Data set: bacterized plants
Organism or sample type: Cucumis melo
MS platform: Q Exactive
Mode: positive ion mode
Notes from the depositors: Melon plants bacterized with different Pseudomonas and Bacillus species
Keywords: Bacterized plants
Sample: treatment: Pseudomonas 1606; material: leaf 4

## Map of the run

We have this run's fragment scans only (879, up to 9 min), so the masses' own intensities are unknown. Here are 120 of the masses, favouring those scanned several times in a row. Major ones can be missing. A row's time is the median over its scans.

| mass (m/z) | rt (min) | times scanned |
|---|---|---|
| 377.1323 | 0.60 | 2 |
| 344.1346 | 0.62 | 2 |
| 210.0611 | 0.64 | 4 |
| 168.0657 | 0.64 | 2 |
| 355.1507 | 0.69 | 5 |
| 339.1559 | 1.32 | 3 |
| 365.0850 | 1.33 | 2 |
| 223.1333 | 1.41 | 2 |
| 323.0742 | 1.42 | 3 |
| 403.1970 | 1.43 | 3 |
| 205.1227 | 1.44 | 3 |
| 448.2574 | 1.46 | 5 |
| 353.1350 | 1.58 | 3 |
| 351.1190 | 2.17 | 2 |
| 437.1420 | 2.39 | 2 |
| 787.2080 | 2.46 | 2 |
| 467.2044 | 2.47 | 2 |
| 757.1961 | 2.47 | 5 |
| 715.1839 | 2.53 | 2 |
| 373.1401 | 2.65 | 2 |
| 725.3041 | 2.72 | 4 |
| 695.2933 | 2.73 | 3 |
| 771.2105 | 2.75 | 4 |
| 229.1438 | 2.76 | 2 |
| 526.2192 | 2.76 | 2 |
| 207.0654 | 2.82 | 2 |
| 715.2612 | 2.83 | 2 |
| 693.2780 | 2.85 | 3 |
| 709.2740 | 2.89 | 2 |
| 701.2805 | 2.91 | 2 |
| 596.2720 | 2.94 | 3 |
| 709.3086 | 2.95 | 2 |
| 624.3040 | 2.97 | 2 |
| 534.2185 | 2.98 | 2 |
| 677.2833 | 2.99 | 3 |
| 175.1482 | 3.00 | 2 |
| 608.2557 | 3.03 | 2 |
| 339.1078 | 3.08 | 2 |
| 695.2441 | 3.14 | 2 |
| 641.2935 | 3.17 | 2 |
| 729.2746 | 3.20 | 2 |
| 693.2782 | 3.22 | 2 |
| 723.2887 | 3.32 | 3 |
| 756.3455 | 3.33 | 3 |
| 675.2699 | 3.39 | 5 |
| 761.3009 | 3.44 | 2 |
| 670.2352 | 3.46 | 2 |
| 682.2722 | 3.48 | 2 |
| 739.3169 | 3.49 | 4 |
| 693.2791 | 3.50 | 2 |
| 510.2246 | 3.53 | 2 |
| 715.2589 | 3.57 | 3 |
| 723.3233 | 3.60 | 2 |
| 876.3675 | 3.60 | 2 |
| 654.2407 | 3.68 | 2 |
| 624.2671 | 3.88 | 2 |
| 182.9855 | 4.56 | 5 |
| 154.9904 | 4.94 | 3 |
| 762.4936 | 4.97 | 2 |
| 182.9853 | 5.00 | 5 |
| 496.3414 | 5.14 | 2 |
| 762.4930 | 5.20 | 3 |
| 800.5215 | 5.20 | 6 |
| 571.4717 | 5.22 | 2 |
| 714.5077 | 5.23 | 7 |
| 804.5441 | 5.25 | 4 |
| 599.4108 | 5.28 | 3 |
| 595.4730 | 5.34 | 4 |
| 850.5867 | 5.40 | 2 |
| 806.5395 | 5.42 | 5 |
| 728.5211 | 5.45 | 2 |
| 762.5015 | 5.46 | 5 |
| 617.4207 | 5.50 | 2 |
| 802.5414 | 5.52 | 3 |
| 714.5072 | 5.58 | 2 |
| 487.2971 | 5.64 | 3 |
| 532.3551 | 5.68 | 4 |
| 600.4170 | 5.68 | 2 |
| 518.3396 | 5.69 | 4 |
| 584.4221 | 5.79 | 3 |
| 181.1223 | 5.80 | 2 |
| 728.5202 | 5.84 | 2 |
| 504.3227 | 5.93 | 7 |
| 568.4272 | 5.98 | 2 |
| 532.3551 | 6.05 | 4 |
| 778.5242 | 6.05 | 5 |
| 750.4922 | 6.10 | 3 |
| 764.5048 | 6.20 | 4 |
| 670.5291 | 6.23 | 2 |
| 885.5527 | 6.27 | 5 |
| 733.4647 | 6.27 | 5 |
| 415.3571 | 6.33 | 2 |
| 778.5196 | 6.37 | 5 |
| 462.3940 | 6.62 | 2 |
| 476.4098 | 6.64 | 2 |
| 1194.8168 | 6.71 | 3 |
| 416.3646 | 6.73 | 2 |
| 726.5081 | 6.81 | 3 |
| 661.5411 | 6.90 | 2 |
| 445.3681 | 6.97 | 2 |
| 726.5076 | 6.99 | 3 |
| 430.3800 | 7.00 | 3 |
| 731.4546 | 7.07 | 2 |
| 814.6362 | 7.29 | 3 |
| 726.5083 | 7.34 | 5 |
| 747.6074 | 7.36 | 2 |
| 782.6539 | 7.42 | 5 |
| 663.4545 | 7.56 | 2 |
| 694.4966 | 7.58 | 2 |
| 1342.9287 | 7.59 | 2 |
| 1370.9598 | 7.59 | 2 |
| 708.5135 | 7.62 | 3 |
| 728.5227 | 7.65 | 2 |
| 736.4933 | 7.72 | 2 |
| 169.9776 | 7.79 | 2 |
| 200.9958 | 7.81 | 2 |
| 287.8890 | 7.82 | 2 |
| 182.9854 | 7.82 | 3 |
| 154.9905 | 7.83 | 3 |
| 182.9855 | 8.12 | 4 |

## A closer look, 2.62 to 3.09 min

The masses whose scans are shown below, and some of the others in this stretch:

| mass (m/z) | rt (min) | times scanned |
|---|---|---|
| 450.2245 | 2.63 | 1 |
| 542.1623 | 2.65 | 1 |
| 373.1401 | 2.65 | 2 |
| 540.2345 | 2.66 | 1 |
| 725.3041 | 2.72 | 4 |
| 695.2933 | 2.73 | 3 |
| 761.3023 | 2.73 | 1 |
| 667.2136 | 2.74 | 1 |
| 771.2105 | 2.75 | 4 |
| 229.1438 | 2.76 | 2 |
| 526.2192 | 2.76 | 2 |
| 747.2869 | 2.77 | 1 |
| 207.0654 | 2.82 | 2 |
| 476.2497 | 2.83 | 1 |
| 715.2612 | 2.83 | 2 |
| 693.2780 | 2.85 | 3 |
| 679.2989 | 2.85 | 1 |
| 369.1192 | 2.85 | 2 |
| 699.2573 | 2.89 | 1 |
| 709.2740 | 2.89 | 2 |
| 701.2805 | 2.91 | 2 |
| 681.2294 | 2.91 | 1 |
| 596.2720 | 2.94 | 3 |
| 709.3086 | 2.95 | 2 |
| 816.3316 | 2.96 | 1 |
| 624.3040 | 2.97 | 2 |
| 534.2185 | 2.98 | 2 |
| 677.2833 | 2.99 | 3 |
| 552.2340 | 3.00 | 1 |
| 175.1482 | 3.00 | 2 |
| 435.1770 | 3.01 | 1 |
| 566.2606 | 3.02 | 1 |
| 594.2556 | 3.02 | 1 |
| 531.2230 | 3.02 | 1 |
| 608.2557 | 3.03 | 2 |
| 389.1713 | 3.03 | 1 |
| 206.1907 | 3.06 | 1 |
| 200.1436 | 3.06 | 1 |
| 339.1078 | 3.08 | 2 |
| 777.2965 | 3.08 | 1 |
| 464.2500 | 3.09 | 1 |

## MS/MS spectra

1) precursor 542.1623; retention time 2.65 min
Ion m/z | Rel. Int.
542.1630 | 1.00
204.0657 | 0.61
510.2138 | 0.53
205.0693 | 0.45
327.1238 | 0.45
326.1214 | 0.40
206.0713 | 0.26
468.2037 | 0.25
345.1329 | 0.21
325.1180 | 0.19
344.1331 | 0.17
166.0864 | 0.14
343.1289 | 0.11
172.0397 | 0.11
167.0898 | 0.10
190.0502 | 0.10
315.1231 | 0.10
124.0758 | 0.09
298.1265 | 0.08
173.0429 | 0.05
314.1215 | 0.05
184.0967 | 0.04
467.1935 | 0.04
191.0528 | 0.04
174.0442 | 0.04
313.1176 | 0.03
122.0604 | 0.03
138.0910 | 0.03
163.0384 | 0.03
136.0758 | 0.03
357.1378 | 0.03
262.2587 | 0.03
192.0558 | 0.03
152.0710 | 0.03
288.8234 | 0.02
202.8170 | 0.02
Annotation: Likely formula C25H29NO11 ([M+Na]+, ion C25H29NNaO11+). (p = 0.91). Likely class: Cinnamic acids and derivatives. Another ion of the same compound would help confirm this.
Annotated peaks:
  122.0604: C7H8NO+
  124.0758: C7H10NO+
  136.0758: C8H10NO+
  138.0910: C8H12NO+
  152.0710: C8H10NO2+
  163.0384: C9H7O3+
  166.0864: C9H12NO2+
  172.0397: C10H6NO2+
  184.0967: C9H14NO3+
  190.0502: C10H8NO3+
  204.0657: C11H10NO3+
  205.0693: C6H14NaO6+
  206.0713: C13H11NaO+•
  298.1265: C12H21NNaO6+
  314.1215: C12H21NNaO7+
  315.1231: C18H19O5+
  326.1214: C13H21NNaO7+
  327.1238: C19H19O5+
  345.1329: C19H21O6+
  542.1630: C25H29NNaO11+ precursor

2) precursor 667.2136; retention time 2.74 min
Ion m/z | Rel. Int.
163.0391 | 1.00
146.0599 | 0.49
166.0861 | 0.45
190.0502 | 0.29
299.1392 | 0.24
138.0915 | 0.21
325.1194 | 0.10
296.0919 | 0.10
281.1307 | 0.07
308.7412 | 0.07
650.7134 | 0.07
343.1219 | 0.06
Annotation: Ion formula probably C31H37O16+. The selected precursor is its M+2 isotope peak.

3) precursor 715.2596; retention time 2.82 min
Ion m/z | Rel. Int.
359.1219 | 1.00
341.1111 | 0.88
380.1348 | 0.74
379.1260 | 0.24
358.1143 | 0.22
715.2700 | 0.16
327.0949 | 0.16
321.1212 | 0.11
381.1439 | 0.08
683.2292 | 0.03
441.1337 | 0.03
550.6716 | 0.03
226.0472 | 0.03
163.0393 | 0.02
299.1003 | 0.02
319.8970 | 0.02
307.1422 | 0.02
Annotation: Ion formula probably C35H40N4NaO11+. (p = 0.57).
Annotated peaks:
  321.1212: C17H18N2NaO3+
  341.1111: C16H18N2NaO5+
  358.1143: C15H20NO9+
  359.1219: C16H20N2NaO6+
  380.1348: C18H22NO8+

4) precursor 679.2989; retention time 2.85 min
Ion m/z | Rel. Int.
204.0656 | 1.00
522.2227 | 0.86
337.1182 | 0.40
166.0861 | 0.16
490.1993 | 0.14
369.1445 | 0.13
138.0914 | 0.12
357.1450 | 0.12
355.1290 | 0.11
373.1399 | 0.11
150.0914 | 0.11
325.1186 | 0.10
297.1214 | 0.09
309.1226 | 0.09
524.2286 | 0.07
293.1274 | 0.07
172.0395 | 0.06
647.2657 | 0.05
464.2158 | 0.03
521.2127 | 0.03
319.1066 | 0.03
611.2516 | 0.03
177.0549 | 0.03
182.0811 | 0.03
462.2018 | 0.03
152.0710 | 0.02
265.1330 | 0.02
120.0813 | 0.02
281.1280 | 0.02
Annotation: Likely formula C35H42N4O10 ([M+H]+, ion C35H43N4O10+). (p = 0.89). Likely class: Tetrapyrroles and derivatives.
Annotated peaks:
  138.0914: C8H12NO+
  150.0914: C9H12NO+
  166.0861: C9H12NO2+
  172.0395: C10H6NO2+
  204.0656: C11H10NO3+
  293.1274: C18H17N2O2+
  309.1226: C18H17N2O3+
  325.1186: C18H17N2O4+
  337.1182: C19H17N2O4+
  355.1290: C19H19N2O5+
  357.1450: C19H21N2O5+
  369.1445: C20H21N2O5+
  373.1399: C19H21N2O6+
  522.2227: C28H32N3O7+
Ranked candidates for C35H42N4O10 [M+H]+:
  Hv-NCC-1, COC(=O)C1C(=O)c2c([nH]c(Cc3[nH]c(C=O)c(C)c3CCO)c2C)C1c1[nH]c(CC2NC(=O)C(C(O)CO)=C2C)c(C)c1CCC(=O)O 0.48
  none of these 0.52

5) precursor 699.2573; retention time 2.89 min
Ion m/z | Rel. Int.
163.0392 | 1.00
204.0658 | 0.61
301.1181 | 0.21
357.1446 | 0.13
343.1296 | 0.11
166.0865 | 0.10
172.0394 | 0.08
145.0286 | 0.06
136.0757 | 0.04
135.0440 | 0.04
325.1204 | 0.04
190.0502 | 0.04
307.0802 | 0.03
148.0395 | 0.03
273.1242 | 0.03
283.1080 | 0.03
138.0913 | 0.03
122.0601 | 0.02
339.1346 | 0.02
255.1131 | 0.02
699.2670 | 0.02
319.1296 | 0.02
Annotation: Formula candidates: C26H43N4O18+ 0.87. The first would be C26H42N4O18 as [M+H]+. If C26H43N4O18+: fragments: 357.1446 C19H21N2O5+, 343.1296 C18H19N2O5+, 301.1181 C16H17N2O4+, 204.0658 C11H10NO3+, 172.0394 C10H6NO2+, 166.0865 C9H12NO2+, 163.0392 C9H7O3+, 145.0286 C9H5O2+, 136.0757 C8H10NO+, 135.0440 C8H7O2+.

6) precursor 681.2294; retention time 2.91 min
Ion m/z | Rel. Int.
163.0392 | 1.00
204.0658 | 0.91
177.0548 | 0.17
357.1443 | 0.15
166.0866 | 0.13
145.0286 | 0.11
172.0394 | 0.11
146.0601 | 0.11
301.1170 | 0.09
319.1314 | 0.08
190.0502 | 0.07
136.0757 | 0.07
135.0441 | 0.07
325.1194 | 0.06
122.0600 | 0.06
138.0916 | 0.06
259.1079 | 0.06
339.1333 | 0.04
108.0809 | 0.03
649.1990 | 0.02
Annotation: Ion formula probably C34H37N2O13+. (p = 0.51).
Annotated peaks:
  122.0600: C7H8NO+
  135.0441: C8H7O2+
  136.0757: C8H10NO+
  138.0916: C8H12NO+
  145.0286: C9H5O2+
  146.0601: C9H8NO+
  163.0392: C9H7O3+
  166.0866: C9H12NO2+
  172.0394: C10H6NO2+
  177.0548: C10H9O3+
  190.0502: C10H8NO3+
  204.0658: C11H10NO3+
  259.1079: C14H15N2O3+
  325.1194: C18H17N2O4+
  357.1443: C19H21N2O5+

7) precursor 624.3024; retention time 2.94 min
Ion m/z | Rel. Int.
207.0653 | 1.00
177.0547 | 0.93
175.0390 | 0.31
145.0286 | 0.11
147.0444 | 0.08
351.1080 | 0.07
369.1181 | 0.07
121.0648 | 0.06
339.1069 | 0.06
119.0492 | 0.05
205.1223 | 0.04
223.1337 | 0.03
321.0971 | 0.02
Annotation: Formula candidates: C31H46NO12+ 0.72. The first would be C31H42O12 as [M+NH4]+. If C31H46NO12+: fragment formulas: 369.1181 C17H21O9+, 351.1080 C17H19O8+, 339.1069 C16H19O8+, 207.0653 C11H11O4+, 205.1223 C13H17O2+, 177.0547 C10H9O3+, 175.0390 C10H7O3+, 147.0444 C9H7O2+, 145.0286 C9H5O2+, 121.0648 C8H9O+, 119.0492 C8H7O+.

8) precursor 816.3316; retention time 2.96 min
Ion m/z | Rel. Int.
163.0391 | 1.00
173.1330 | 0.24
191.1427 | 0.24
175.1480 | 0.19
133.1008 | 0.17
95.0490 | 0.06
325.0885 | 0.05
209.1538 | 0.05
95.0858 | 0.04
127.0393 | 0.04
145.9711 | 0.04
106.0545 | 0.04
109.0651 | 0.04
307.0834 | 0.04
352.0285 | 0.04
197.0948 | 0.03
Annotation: By mass alone: 173.1330 C13H17+, 133.1008 C10H13+, 95.0490 C6H7O+.

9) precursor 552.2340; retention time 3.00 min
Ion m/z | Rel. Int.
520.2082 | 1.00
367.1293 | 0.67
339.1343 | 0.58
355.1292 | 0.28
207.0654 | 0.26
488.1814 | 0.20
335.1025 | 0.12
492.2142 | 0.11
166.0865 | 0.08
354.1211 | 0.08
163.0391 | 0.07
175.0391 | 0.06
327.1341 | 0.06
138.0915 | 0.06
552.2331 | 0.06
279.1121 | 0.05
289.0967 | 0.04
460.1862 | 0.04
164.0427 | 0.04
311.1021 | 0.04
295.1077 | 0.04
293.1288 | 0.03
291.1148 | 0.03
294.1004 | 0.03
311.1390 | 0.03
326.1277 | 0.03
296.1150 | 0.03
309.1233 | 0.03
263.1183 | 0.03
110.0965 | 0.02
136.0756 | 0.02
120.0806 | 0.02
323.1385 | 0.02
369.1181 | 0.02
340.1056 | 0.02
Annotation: Likely formula C29H33N3O8 ([M+H]+, ion C29H34N3O8+). (p = 0.88). Likely class: Tetrapyrroles and derivatives.
Annotated peaks:
  138.0915: C8H12NO+
  163.0391: C9H7O3+
  166.0865: C9H12NO2+
  175.0391: C10H7O3+
  207.0654: C11H11O4+
  279.1121: C17H15N2O2+
  289.0967: C18H13N2O2+
  327.1341: C18H19N2O4+
  335.1025: C19H15N2O4+
  339.1343: C19H19N2O4+
  355.1292: C19H19N2O5+
  367.1293: C20H19N2O5+
  488.1814: C27H26N3O6+
  492.2142: C27H30N3O6+ (loss of C2H4O2)
  520.2082: C28H30N3O7+ (loss of CH4O)
  552.2331: C29H34N3O8+ precursor

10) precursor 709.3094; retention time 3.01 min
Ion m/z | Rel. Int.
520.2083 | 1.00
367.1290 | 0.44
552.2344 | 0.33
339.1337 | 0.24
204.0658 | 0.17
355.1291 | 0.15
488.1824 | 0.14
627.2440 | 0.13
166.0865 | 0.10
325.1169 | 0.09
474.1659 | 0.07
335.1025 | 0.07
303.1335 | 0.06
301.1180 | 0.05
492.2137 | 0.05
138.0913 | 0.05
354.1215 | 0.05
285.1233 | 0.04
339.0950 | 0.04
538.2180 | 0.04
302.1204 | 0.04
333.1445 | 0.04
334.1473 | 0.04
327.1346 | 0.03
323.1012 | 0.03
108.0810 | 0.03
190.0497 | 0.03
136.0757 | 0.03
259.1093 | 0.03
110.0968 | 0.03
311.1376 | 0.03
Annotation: Formula candidates: C36H45N4O11+ 0.09.

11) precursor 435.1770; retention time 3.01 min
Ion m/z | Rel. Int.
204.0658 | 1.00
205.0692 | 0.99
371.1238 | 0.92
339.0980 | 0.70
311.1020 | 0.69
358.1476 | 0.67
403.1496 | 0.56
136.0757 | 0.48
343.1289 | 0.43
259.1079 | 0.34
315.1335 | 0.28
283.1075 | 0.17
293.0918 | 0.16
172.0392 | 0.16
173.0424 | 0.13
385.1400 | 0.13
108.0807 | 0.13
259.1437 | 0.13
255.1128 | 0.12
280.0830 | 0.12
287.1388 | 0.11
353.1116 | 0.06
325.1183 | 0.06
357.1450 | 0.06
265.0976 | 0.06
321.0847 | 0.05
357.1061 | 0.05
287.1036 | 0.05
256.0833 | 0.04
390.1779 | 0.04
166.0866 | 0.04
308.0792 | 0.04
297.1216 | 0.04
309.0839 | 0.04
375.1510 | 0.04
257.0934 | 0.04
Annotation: Likely formula C21H26N2O8 ([M+H]+, ion C21H27N2O8+). (p = 0.77).
Annotated peaks:
  108.0807: C7H10N+
  136.0757: C8H10NO+
  172.0392: C10H6NO2+
  204.0658: C11H10NO3+
  255.1128: C15H15N2O2+
  259.1079: C14H15N2O3+
  259.1437: C15H19N2O2+
  283.1075: C16H15N2O3+
  287.1036: C15H15N2O4+
  287.1388: C16H19N2O3+
  315.1335: C17H19N2O4+
  325.1183: C18H17N2O4+
  339.0980: C18H15N2O5+
  343.1289: C18H19N2O5+ (loss of C3H8O3)
  357.1450: C19H21N2O5+ (loss of C2H6O3)
  371.1238: C19H19N2O6+
  385.1400: C20H21N2O6+
  403.1496: C20H23N2O7+ (loss of CH4O)

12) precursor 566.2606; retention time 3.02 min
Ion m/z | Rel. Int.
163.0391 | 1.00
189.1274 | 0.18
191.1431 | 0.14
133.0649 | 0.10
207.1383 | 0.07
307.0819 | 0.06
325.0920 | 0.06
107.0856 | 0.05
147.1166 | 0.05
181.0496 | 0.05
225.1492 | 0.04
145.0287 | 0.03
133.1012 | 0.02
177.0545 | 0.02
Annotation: Tentatively CC(=O)C=CC1=C(C)C(O)C(OC2OC(COC(=O)C=Cc3ccc(O)c(O)c3)C(O)C(O)C2O)CC1(C)C or a related isomer (C28H36O11, [M+NH4]+). (p = 0.51).
Annotated peaks:
  107.0856: C8H11+
  133.0649: C9H9O+
  147.1166: C11H15+
  163.0391: C9H7O3+
  181.0496: C9H9O4+
  189.1274: C13H17O+
  191.1431: C13H19O+
  207.1383: C13H19O2+
  225.1492: C13H21O3+
  307.0819: C15H15O7+
  325.0920: C15H17O8+
Ranked candidates for C28H36O11 [M+NH4]+:
  CC(=O)C=CC1=C(C)C(O)C(OC2OC(COC(=O)C=Cc3ccc(O)c(O)c3)C(O)C(O)C2O)CC1(C)C 0.27
  CC1=CC(=O)CC(C)(C)C1(O)C=CC(C)OC1OC(COC(=O)C=Cc2ccc(O)c(O)c2)C(O)C(O)C1O 0.25
  none of these 0.48

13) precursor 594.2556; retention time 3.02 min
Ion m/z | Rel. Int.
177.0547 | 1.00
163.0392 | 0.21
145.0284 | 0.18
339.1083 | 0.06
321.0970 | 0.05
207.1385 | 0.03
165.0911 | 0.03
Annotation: Ion formula probably C29H40NO12+. Another ion of the same compound would help confirm this. (p = 0.77).
Annotated peaks:
  145.0284: C9H5O2+
  163.0392: C9H7O3+
  177.0547: C10H9O3+
  321.0970: C16H17O7+
  339.1083: C16H19O8+

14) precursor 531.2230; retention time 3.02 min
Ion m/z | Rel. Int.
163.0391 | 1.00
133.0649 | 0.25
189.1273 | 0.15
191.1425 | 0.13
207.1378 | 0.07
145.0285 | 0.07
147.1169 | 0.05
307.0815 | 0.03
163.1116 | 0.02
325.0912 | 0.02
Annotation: Elutes with scan 12, and together they fit one molecule, C28H36O11, as [M+NH4]+ there and [M+H-H2O]+ here. That would make the ion C28H35O10+.
Annotated peaks:
  133.0649: C9H9O+
  145.0285: C9H5O2+
  147.1169: C11H15+
  163.0391: C9H7O3+
  189.1273: C13H17O+
  191.1425: C13H19O+
  207.1378: C13H19O2+

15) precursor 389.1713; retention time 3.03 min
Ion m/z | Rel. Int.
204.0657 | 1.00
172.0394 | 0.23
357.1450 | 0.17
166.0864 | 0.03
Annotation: Likely formula C20H24N2O6 ([M+H]+, ion C20H25N2O6+). (p = 0.74).
Annotated peaks:
  172.0394: C10H6NO2+
  204.0657: C11H10NO3+
  357.1450: C19H21N2O5+ (loss of CH4O)

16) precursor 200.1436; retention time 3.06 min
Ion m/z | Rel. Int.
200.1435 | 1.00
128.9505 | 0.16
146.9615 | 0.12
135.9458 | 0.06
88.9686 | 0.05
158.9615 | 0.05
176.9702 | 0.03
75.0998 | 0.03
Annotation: Reads as inorganic or metal-containing ion. (p = 0.80)

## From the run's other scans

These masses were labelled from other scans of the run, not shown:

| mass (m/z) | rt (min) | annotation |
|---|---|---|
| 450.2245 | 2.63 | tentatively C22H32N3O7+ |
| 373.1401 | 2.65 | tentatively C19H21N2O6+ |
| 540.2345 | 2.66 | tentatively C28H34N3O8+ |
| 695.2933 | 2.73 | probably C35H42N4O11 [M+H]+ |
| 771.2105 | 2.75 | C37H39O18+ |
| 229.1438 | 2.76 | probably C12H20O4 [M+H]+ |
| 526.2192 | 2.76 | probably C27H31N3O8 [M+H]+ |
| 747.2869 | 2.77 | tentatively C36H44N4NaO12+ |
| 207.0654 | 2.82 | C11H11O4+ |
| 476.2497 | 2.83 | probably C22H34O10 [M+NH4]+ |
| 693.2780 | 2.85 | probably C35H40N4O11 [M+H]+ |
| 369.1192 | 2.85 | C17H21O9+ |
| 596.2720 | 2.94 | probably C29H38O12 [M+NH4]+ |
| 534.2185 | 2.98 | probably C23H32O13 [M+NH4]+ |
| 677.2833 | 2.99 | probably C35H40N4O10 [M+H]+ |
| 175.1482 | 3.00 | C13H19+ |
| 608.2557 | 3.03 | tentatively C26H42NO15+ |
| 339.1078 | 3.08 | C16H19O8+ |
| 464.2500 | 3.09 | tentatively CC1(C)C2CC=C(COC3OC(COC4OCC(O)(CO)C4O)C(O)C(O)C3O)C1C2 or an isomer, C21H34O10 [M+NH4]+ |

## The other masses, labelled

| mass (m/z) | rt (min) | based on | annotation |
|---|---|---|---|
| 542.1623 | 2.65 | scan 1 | probably C25H29NO11 [M+Na]+ |
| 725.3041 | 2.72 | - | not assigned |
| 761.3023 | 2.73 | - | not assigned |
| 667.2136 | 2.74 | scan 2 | perhaps an isotope peak of C31H37O16+ |
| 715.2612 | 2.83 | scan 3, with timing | probably [M+Na]+ of the molecule that gives 693.2780 (C35H40N4O11) |
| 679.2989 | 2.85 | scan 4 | probably C35H42N4O10 [M+H]+ |
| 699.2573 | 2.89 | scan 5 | not assigned |
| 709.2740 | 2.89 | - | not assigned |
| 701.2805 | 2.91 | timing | probably [M+Na]+ of the molecule that gives 679.2989 (C35H42N4O10) |
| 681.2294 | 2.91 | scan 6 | tentatively C34H37N2O13+ |
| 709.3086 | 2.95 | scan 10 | not assigned |
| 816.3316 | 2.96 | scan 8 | not assigned |
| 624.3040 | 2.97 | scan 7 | not assigned |
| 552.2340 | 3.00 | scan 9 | probably C29H33N3O8 [M+H]+ |
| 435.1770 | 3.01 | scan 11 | probably C21H26N2O8 [M+H]+ |
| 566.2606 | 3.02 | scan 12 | tentatively CC(=O)C=CC1=C(C)C(O)C(OC2OC(COC(=O)C=Cc3ccc(O)c(O)c3)C(O)C(O)C2O)CC1(C)C or an isomer, C28H36O11 [M+NH4]+ |
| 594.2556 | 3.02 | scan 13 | tentatively C29H40NO12+ |
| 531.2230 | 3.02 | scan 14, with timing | probably [M+H-H2O]+ of the molecule that gives 566.2606 (C28H36O11) |
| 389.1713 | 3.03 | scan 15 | probably C20H24N2O6 [M+H]+ |
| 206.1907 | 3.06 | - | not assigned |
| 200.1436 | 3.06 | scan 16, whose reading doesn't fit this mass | not assigned |
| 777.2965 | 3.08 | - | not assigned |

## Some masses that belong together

- At 2.85 min, 2 masses probably come from one molecule, C35H40N4O11: 693.2780 [M+H]+ and 715.2612 [M+Na]+.
- At 2.85 min, 2 masses probably come from one molecule, C35H42N4O10: 679.2989 [M+H]+ and 701.2805 [M+Na]+.
- At 3.02 min, 2 masses probably come from one molecule, tentatively CC(=O)C=CC1=C(C)C(O)C(OC2OC(COC(=O)C=Cc3ccc(O)c(O)c3)C(O)C(O)C2O)CC1(C)C or an isomer (C28H36O11): 566.2606 [M+NH4]+ and 531.2230 [M+H-H2O]+.